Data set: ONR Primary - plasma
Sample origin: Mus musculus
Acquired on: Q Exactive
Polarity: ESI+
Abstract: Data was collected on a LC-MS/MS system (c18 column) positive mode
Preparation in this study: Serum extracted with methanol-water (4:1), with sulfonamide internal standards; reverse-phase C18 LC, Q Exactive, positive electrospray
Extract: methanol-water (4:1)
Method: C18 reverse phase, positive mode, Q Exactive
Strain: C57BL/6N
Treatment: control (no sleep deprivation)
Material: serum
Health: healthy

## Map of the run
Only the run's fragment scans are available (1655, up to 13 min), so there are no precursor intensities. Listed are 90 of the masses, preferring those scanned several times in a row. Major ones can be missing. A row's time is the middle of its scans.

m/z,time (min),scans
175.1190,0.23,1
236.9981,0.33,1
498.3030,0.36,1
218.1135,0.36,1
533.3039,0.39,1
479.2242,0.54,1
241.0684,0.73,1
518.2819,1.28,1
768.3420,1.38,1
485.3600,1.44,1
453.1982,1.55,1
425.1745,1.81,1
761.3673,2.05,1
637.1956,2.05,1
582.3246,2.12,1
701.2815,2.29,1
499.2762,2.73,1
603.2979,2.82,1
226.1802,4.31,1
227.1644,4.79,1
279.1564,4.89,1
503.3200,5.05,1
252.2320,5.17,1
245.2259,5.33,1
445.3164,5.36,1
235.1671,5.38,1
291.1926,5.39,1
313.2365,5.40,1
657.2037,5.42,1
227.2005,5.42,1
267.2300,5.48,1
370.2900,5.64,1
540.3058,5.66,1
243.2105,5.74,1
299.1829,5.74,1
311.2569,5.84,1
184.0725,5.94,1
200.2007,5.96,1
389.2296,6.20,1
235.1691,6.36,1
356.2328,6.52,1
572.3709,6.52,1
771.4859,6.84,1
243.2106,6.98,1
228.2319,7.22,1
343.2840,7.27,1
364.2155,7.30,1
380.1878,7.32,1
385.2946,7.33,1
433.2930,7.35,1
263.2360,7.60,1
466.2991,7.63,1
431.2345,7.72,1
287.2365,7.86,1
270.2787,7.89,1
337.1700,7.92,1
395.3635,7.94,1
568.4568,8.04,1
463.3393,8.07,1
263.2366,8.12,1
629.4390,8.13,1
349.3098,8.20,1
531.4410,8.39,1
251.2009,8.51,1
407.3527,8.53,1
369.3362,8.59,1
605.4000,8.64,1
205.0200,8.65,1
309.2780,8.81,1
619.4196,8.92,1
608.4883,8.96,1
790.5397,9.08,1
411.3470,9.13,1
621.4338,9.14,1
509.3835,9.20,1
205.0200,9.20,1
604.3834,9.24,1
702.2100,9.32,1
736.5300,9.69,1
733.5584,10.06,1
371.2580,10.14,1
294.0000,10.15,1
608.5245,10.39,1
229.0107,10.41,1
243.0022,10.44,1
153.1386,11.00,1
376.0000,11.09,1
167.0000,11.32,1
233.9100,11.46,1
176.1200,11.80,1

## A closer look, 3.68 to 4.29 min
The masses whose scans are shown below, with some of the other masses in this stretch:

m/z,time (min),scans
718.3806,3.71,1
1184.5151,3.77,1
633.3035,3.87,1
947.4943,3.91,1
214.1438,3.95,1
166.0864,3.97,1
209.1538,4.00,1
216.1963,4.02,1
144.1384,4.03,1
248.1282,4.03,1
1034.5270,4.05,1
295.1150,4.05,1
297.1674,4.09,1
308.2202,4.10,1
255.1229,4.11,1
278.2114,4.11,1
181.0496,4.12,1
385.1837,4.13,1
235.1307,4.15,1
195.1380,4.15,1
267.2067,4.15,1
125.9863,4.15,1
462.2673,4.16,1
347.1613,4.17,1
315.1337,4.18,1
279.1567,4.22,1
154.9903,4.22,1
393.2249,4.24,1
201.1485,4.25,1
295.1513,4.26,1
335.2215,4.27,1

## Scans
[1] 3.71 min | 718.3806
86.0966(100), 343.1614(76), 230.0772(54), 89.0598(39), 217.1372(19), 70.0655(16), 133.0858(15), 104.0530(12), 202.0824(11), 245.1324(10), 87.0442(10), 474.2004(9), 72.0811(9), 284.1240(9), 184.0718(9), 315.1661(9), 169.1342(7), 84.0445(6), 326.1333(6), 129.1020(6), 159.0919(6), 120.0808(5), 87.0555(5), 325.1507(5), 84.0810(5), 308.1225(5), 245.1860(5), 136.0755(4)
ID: Fragments with one fitting formula: 169.1342 C9H17N2O+, 159.0919 C10H11N2+, 133.0858 C6H13O3+, 129.1020 C6H13N2O+, 120.0808 C8H10N+, 89.0598 C4H9O2+, 87.0555 C3H7N2O+, 87.0442 C4H7O2+, 86.0966 C5H12N+, 84.0445 C4H6NO+, 72.0811 C4H10N+, 70.0655 C4H8N+. Possible markers: 133.0858 (polyethylene glycol unit), 89.0598 (polyethylene glycol unit), 70.0655 (proline immonium).

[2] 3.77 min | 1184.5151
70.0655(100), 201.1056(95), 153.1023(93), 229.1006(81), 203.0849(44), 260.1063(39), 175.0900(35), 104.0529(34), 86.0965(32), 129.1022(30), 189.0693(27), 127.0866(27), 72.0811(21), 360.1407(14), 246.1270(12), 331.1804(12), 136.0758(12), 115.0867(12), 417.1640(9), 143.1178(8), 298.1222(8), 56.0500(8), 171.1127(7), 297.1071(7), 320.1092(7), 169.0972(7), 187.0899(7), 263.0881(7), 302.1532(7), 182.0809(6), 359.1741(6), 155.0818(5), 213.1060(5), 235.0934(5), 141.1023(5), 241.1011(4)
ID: Fragments with one fitting formula: 171.1127 C8H15N2O2+, 169.0972 C8H13N2O2+, 155.0818 C7H11N2O2+, 153.1023 C8H13N2O+, 143.1178 C7H15N2O+, 136.0758 C8H10NO+, 129.1022 C6H13N2O+, 127.0866 C6H11N2O+, 115.0867 C5H11N2O+, 86.0965 C5H12N+, 72.0811 C4H10N+, 70.0655 C4H8N+, 56.0500 C3H6N+. Possible markers: 86.0965 (leucine or isoleucine immonium), 70.0655 (proline immonium).

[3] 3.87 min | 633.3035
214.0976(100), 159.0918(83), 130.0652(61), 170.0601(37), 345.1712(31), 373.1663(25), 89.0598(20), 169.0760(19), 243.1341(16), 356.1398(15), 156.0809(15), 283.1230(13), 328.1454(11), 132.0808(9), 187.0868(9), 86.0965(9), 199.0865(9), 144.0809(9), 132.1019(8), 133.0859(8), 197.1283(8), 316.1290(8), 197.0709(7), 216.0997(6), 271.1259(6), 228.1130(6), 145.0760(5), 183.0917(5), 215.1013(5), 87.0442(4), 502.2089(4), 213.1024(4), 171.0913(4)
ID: Ion C33H41N6O7+, likely [M+H]+ of C33H40N6O7; structure open.
Possible structures for C33H40N6O7 [M+H]+ (probability): 0.06 CC(C)CC(NC(=O)C(CCC(=O)O)NC(=O)C(Cc1c[nH]c2ccccc12)NC(=O)C(N)Cc1c[nH]c2ccccc12)C(=O)O (in silico) | 0.05 CCC(C)C(NC(=O)C(CCC(=O)O)NC(=O)C(Cc1c[nH]c2ccccc12)NC(=O)C(N)Cc1c[nH]c2ccccc12)C(=O)O (in silico) | 0.89 other
Annotated peaks: 86.0965 C5H12N+ | 87.0442 C4H7O2+ | 130.0652 C9H8N+ | 132.0808 C9H10N+ | 132.1019 C6H14NO2+ | 144.0809 C10H10N+ | 145.0760 C9H9N2+ | 156.0809 C11H10N+ | 159.0918 C10H11N2+ | 169.0760 C11H9N2+ | 170.0601 C11H8NO+ | 171.0913 C11H11N2+ | 183.0917 C12H11N2+ | 187.0868 C11H11N2O+ | 197.0709 C12H9N2O+ | 197.1283 C10H17N2O2+ | 199.0865 C12H11N2O+ | 213.1024 C13H13N2O+ | 214.0976 C12H12N3O+ | 228.1130 C13H14N3O+ | 243.1341 C11H19N2O4+ | 271.1259 C7H19N4O7+ | 283.1230 C20H15N2+ | 316.1290 C16H18N3O4+ | 328.1454 C21H18N3O+ | 356.1398 C22H18N3O2+ | 373.1663 C22H21N4O2+ | 502.2089 C27H28N5O5+

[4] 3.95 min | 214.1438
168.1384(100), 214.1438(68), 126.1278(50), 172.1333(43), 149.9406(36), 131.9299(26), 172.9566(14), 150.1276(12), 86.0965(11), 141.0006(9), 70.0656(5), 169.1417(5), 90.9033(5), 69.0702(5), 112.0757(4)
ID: Ion C11H20NO3+, likely [M+H]+ of C11H19NO3; structure open.
Possible structures for C11H19NO3 [M+H]+ (probability): 0.30 4-methyl-2-[[(Z)-4-oxopent-2-en-2-yl]amino]pentanoic acid, CC(=O)C=C(C)NC(CC(C)C)C(=O)O | 0.70 other
Annotated peaks: 69.0702 C5H9+ | 70.0656 C4H8N+ | 86.0965 C5H12N+ | 112.0757 C6H10NO+ | 126.1278 C8H16N+ (C3H4O3 lost) | 150.1276 C10H16N+ (CH2O2 + H2O lost) | 168.1384 C10H18NO+ (CH2O2 lost) | 172.1333 C9H18NO2+ (C2H2O lost) | 214.1438 C11H20NO3+ precursor

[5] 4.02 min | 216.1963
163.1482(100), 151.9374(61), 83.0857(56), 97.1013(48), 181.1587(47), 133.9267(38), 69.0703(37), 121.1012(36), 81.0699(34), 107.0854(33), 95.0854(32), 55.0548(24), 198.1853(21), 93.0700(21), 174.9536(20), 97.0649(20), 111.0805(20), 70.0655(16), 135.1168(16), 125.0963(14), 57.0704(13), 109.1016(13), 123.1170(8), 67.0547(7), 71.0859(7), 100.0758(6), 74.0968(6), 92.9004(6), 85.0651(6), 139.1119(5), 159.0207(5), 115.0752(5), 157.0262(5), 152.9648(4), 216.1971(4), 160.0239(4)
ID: Ion formula C12H26NO2+; adduct and structure open.
Annotated peaks: 55.0548 C4H7+ | 57.0704 C4H9+ | 67.0547 C5H7+ | 69.0703 C5H9+ | 71.0859 C5H11+ | 81.0699 C6H9+ | 83.0857 C6H11+ | 85.0651 C5H9O+ | 93.0700 C7H9+ | 95.0854 C7H11+ | 97.0649 C6H9O+ | 97.1013 C7H13+ | 107.0854 C8H11+ | 109.1016 C8H13+ | 111.0805 C7H11O+ | 115.0752 C6H11O2+ | 121.1012 C9H13+ | 123.1170 C9H15+ | 135.1168 C10H15+ | 139.1119 C9H15O+ | 163.1482 C12H19+ (2 H2O + NH3 lost) | 181.1587 C12H21O+ (H2O + NH3 lost) | 198.1853 C12H24NO+ (H2O lost) | 216.1971 C12H26NO2+ precursor

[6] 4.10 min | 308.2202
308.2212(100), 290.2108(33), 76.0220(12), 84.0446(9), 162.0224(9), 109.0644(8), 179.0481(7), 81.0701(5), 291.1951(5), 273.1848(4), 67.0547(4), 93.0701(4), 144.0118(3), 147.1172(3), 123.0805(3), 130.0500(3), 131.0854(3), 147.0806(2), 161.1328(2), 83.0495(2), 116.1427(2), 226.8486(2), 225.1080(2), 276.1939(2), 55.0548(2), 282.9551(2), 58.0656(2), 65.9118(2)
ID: Losses from the precursor: H2O to 290.2108. Fragments with one fitting formula: 131.0854 C10H11+, 130.0500 C5H8NO3+, 123.0805 C8H11O+, 93.0701 C7H9+, 84.0446 C4H6NO+, 83.0495 C5H7O+, 81.0701 C6H9+, 67.0547 C5H7+, 58.0656 C3H8N+, 55.0548 C4H7+. Possible markers: 84.0446 (glutamate or glutamine fragment).

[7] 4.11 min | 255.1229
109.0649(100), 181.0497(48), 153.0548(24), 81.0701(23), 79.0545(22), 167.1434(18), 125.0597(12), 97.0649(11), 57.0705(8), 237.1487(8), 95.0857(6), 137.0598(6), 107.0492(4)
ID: Ion formula C13H19O5+; adduct and structure open.
Annotated peaks: 57.0705 C4H9+ | 79.0545 C6H7+ | 81.0701 C6H9+ | 95.0857 C7H11+ | 97.0649 C6H9O+ | 107.0492 C7H7O+ | 109.0649 C7H9O+ | 125.0597 C7H9O2+ | 137.0598 C8H9O2+ | 153.0548 C8H9O3+ | 167.1434 C11H19O+ (C2O4 lost) | 181.0497 C9H9O4+ (C4H10O lost)

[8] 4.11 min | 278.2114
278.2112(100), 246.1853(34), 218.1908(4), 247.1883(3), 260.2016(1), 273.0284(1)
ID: Ion C17H28NO2+, likely [M+H]+ of C17H27NO2; structure open.
Annotated peaks: 218.1908 C15H24N+ (C2H4O2 lost) | 246.1853 C16H24NO+ (CH4O lost) | 260.2016 C17H26NO+ (H2O lost) | 278.2112 C17H28NO2+ precursor

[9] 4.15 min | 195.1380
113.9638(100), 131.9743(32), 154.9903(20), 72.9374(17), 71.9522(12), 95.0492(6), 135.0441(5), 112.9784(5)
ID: Ion C12H19O2+, likely [M+H]+ of C12H18O2; structure open. Much of the strong signal is not assigned to this ion.

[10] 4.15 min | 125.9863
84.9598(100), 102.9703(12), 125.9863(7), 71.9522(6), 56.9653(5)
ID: Reads as calcium adduct ion (CaC3H4NO2+).

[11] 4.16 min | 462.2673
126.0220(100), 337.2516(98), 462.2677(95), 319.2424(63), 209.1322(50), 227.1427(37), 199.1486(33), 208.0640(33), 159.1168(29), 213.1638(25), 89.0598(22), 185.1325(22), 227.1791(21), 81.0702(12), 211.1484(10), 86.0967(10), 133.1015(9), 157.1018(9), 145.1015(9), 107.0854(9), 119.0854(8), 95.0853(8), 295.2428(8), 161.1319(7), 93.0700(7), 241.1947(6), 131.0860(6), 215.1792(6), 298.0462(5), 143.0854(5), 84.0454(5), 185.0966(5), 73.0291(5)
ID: Best ion formula, uncertain: C26H40NO4S+.
Annotated peaks: 73.0291 C3H5O2+ | 81.0702 C6H9+ | 84.0454 C4H6NO+ | 86.0967 C5H12N+ | 93.0700 C7H9+ | 95.0853 C7H11+ | 107.0854 C8H11+ | 119.0854 C9H11+ | 126.0220 C2H8NO3S+ | 131.0860 C10H11+ | 133.1015 C10H13+ | 143.0854 C11H11+ | 145.1015 C11H13+ | 157.1018 C12H13+ | 159.1168 C12H15+ | 161.1319 C12H17+ | 185.0966 C13H13O+ | 185.1325 C14H17+ | 199.1486 C15H19+ | 208.0640 C7H14NO4S+ | 209.1322 C16H17+ | 211.1484 C16H19+ | 213.1638 C16H21+ | 215.1792 C16H23+ | 227.1427 C16H19O+ | 227.1791 C17H23+ | 241.1947 C18H25+ | 295.2428 C22H31+ | 319.2424 C24H31+ | 337.2516 C24H33O+ | 462.2677 C26H40NO4S+ precursor

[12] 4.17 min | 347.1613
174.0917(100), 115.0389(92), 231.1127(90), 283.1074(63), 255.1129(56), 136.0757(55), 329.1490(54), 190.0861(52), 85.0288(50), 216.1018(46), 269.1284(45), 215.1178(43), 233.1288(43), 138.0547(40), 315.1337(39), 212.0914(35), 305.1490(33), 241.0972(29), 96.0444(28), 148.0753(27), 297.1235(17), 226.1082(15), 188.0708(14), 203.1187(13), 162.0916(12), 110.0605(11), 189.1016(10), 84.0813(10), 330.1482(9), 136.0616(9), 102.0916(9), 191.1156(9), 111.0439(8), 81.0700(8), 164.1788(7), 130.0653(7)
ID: Ion C18H23N2O5+, likely [M+H]+ of C18H22N2O5; structure open.
Annotated peaks: 81.0700 C6H9+ | 84.0813 C5H10N+ | 85.0288 C4H5O2+ | 96.0444 C5H6NO+ | 102.0916 C5H12NO+ | 110.0605 C6H8NO+ | 111.0439 C6H7O2+ | 115.0389 C5H7O3+ | 130.0653 C9H8N+ | 136.0757 C8H10NO+ | 138.0547 C7H8NO2+ | 148.0753 C9H10NO+ | 162.0916 C10H12NO+ | 174.0917 C11H12NO+ | 188.0708 C11H10NO2+ | 189.1016 C11H13N2O+ | 190.0861 C11H12NO2+ | 203.1187 C12H15N2O+ | 212.0914 C10H14NO4+ | 215.1178 C13H15N2O+ | 216.1018 C13H14NO2+ | 226.1082 C11H16NO4+ | 231.1127 C13H15N2O2+ | 233.1288 C13H17N2O2+ | 241.0972 C14H13N2O2+ | 255.1129 C15H15N2O2+ (C3H8O3 lost) | 269.1284 C16H17N2O2+ (C2H6O3 lost) | 283.1074 C16H15N2O3+ | 297.1235 C17H17N2O3+ | 305.1490 C16H21N2O4+ (C2H2O lost) | 315.1337 C17H19N2O4+ (CH4O lost) | 329.1490 C18H21N2O4+ (H2O lost)

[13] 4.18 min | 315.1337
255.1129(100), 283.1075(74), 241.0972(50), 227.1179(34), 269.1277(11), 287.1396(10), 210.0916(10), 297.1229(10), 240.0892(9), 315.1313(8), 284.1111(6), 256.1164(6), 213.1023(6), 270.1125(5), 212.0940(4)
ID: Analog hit: Eslicarbazepine acetate | CC(=O)OC1Cc2ccccc2N(C(N)=O)c2ccccc21 | [M+H]+ | delta +18.0106 | +H2O. (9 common, 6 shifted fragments) That gives C17H19N2O4+. The formula is firmer than the structure.
Annotated peaks: 210.0916 C14H12NO+ | 213.1023 C13H13N2O+ | 227.1179 C14H15N2O+ (C3H4O3 lost) | 241.0972 C14H13N2O2+ (C3H6O2 lost) | 255.1129 C15H15N2O2+ (C2H4O2 lost) | 269.1277 C16H17N2O2+ (CH2O2 lost) | 283.1075 C16H15N2O3+ (CH4O lost) | 287.1396 C16H19N2O3+ (CO lost) | 297.1229 C17H17N2O3+ (H2O lost) | 315.1313 C17H19N2O4+ precursor

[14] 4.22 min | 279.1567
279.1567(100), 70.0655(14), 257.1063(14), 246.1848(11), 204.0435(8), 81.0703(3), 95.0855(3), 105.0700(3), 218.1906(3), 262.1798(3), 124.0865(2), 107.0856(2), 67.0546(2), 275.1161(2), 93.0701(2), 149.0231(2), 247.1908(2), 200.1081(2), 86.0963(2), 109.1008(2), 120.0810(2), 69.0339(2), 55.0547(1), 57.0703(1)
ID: Fragments with one fitting formula: 124.0865 C6H10N3+, 120.0810 C8H10N+, 109.1008 C8H13+, 107.0856 C8H11+, 95.0855 C7H11+, 93.0701 C7H9+, 86.0963 C5H12N+, 81.0703 C6H9+, 70.0655 C4H8N+, 69.0339 C4H5O+, 67.0546 C5H7+, 57.0703 C4H9+, 55.0547 C4H7+. Possible markers: 70.0655 (proline immonium).

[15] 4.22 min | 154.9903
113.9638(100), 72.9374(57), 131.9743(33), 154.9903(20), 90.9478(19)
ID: Likely inorganic or metal-containing ion.

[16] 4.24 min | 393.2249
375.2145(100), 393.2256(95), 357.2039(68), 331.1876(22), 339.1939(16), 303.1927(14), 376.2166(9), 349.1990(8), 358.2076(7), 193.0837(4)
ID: [M+Na]+ of C20H34O6; best candidate, uncertain: TXB2, CCCCCC(O)C=CC1OC(O)CC(O)C1CC=CCCCC(=O)O. Class: Fatty Acyls.
Possible structures for C20H34O6 [M+Na]+ (probability): 0.53 TXB2, CCCCCC(O)C=CC1OC(O)CC(O)C1CC=CCCCC(=O)O | 0.08 6-keto-PGF1a, CCCCCC(O)C=CC1C(O)CC(O)C1CC(=O)CCCCC(=O)O | 0.39 other
Annotated peaks: 193.0837 C9H14NaO3+ | 303.1927 C17H28NaO3+ (C3H6O3 lost) | 331.1876 C18H28NaO4+ (C2H6O2 lost) | 349.1990 C18H30NaO5+ (C2H4O lost) | 375.2145 C20H32NaO5+ (H2O lost) | 393.2256 C20H34NaO6+ precursor

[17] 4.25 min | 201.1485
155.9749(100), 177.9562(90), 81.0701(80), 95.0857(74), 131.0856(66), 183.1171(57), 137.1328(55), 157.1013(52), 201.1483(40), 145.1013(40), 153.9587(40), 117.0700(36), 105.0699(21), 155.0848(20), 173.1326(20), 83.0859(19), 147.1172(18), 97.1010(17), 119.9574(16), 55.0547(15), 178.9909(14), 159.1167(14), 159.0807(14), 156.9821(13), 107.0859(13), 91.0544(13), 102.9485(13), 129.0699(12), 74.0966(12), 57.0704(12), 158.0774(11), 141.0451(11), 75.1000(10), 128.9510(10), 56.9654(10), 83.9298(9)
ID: Ion C11H21O3+, likely [M+H]+ of C11H20O3; structure open.

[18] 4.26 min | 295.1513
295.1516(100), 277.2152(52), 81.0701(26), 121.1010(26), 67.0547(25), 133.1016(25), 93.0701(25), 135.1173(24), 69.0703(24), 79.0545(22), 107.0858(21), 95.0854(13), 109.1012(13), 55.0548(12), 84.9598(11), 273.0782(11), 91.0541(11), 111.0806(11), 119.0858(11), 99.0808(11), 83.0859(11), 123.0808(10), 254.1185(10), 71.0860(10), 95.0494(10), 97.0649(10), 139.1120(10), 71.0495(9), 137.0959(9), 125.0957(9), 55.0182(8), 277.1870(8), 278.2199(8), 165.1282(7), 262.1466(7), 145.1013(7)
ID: Best ion formula, uncertain: C14H24NaO5+.
Annotated peaks: 55.0182 C3H3O+ | 55.0548 C4H7+ | 67.0547 C5H7+ | 69.0703 C5H9+ | 71.0495 C4H7O+ | 71.0860 C5H11+ | 79.0545 C6H7+ | 81.0701 C6H9+ | 83.0859 C6H11+ | 91.0541 C7H7+ | 93.0701 C7H9+ | 95.0494 C6H7O+ | 95.0854 C7H11+ | 97.0649 C6H9O+ | 99.0808 C6H11O+ | 107.0858 C8H11+ | 109.1012 C8H13+ | 111.0806 C7H11O+ | 119.0858 C9H11+ | 121.1010 C9H13+ | 123.0808 C8H11O+ | 125.0957 C8H13O+ | 133.1016 C10H13+ | 135.1173 C10H15+ | 137.0959 C9H13O+ | 139.1120 C9H15O+ | 145.1013 C11H13+ | 165.1282 C11H17O+ | 295.1516 C14H24NaO5+ precursor

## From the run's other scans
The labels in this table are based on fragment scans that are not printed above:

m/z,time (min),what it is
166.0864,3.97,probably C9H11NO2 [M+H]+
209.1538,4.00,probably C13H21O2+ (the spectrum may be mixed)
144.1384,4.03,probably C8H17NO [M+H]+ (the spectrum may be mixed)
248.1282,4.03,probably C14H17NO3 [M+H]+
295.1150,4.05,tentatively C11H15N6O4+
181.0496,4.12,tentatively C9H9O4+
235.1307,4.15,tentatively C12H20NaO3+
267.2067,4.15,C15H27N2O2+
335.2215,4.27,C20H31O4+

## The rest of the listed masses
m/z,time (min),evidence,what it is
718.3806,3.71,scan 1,not assigned
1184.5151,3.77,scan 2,not assigned
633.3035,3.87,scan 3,probably C33H40N6O7 [M+H]+
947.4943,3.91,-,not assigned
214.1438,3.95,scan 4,probably C11H19NO3 [M+H]+
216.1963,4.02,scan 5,C12H26NO2+
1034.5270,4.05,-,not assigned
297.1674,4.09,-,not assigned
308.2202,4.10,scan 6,not assigned
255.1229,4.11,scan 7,C13H19O5+
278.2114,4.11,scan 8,probably C17H27NO2 [M+H]+
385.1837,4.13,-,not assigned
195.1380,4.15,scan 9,probably C12H18O2 [M+H]+ (the spectrum may be mixed)
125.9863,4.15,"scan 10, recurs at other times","probably a calcium adduct ion (perhaps background, or a peak's tail)"
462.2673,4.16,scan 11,tentatively C26H40NO4S+
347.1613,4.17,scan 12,probably C18H22N2O5 [M+H]+
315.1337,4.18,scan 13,C17H19N2O4+
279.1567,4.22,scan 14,not assigned
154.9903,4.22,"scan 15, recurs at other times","probably an inorganic or metal-containing ion (perhaps background, or a peak's tail)"
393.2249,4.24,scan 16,"tentatively TXB2, C20H34O6 [M+Na]+"
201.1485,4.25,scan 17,probably C11H20O3 [M+H]+
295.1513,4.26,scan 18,tentatively C14H24NaO5+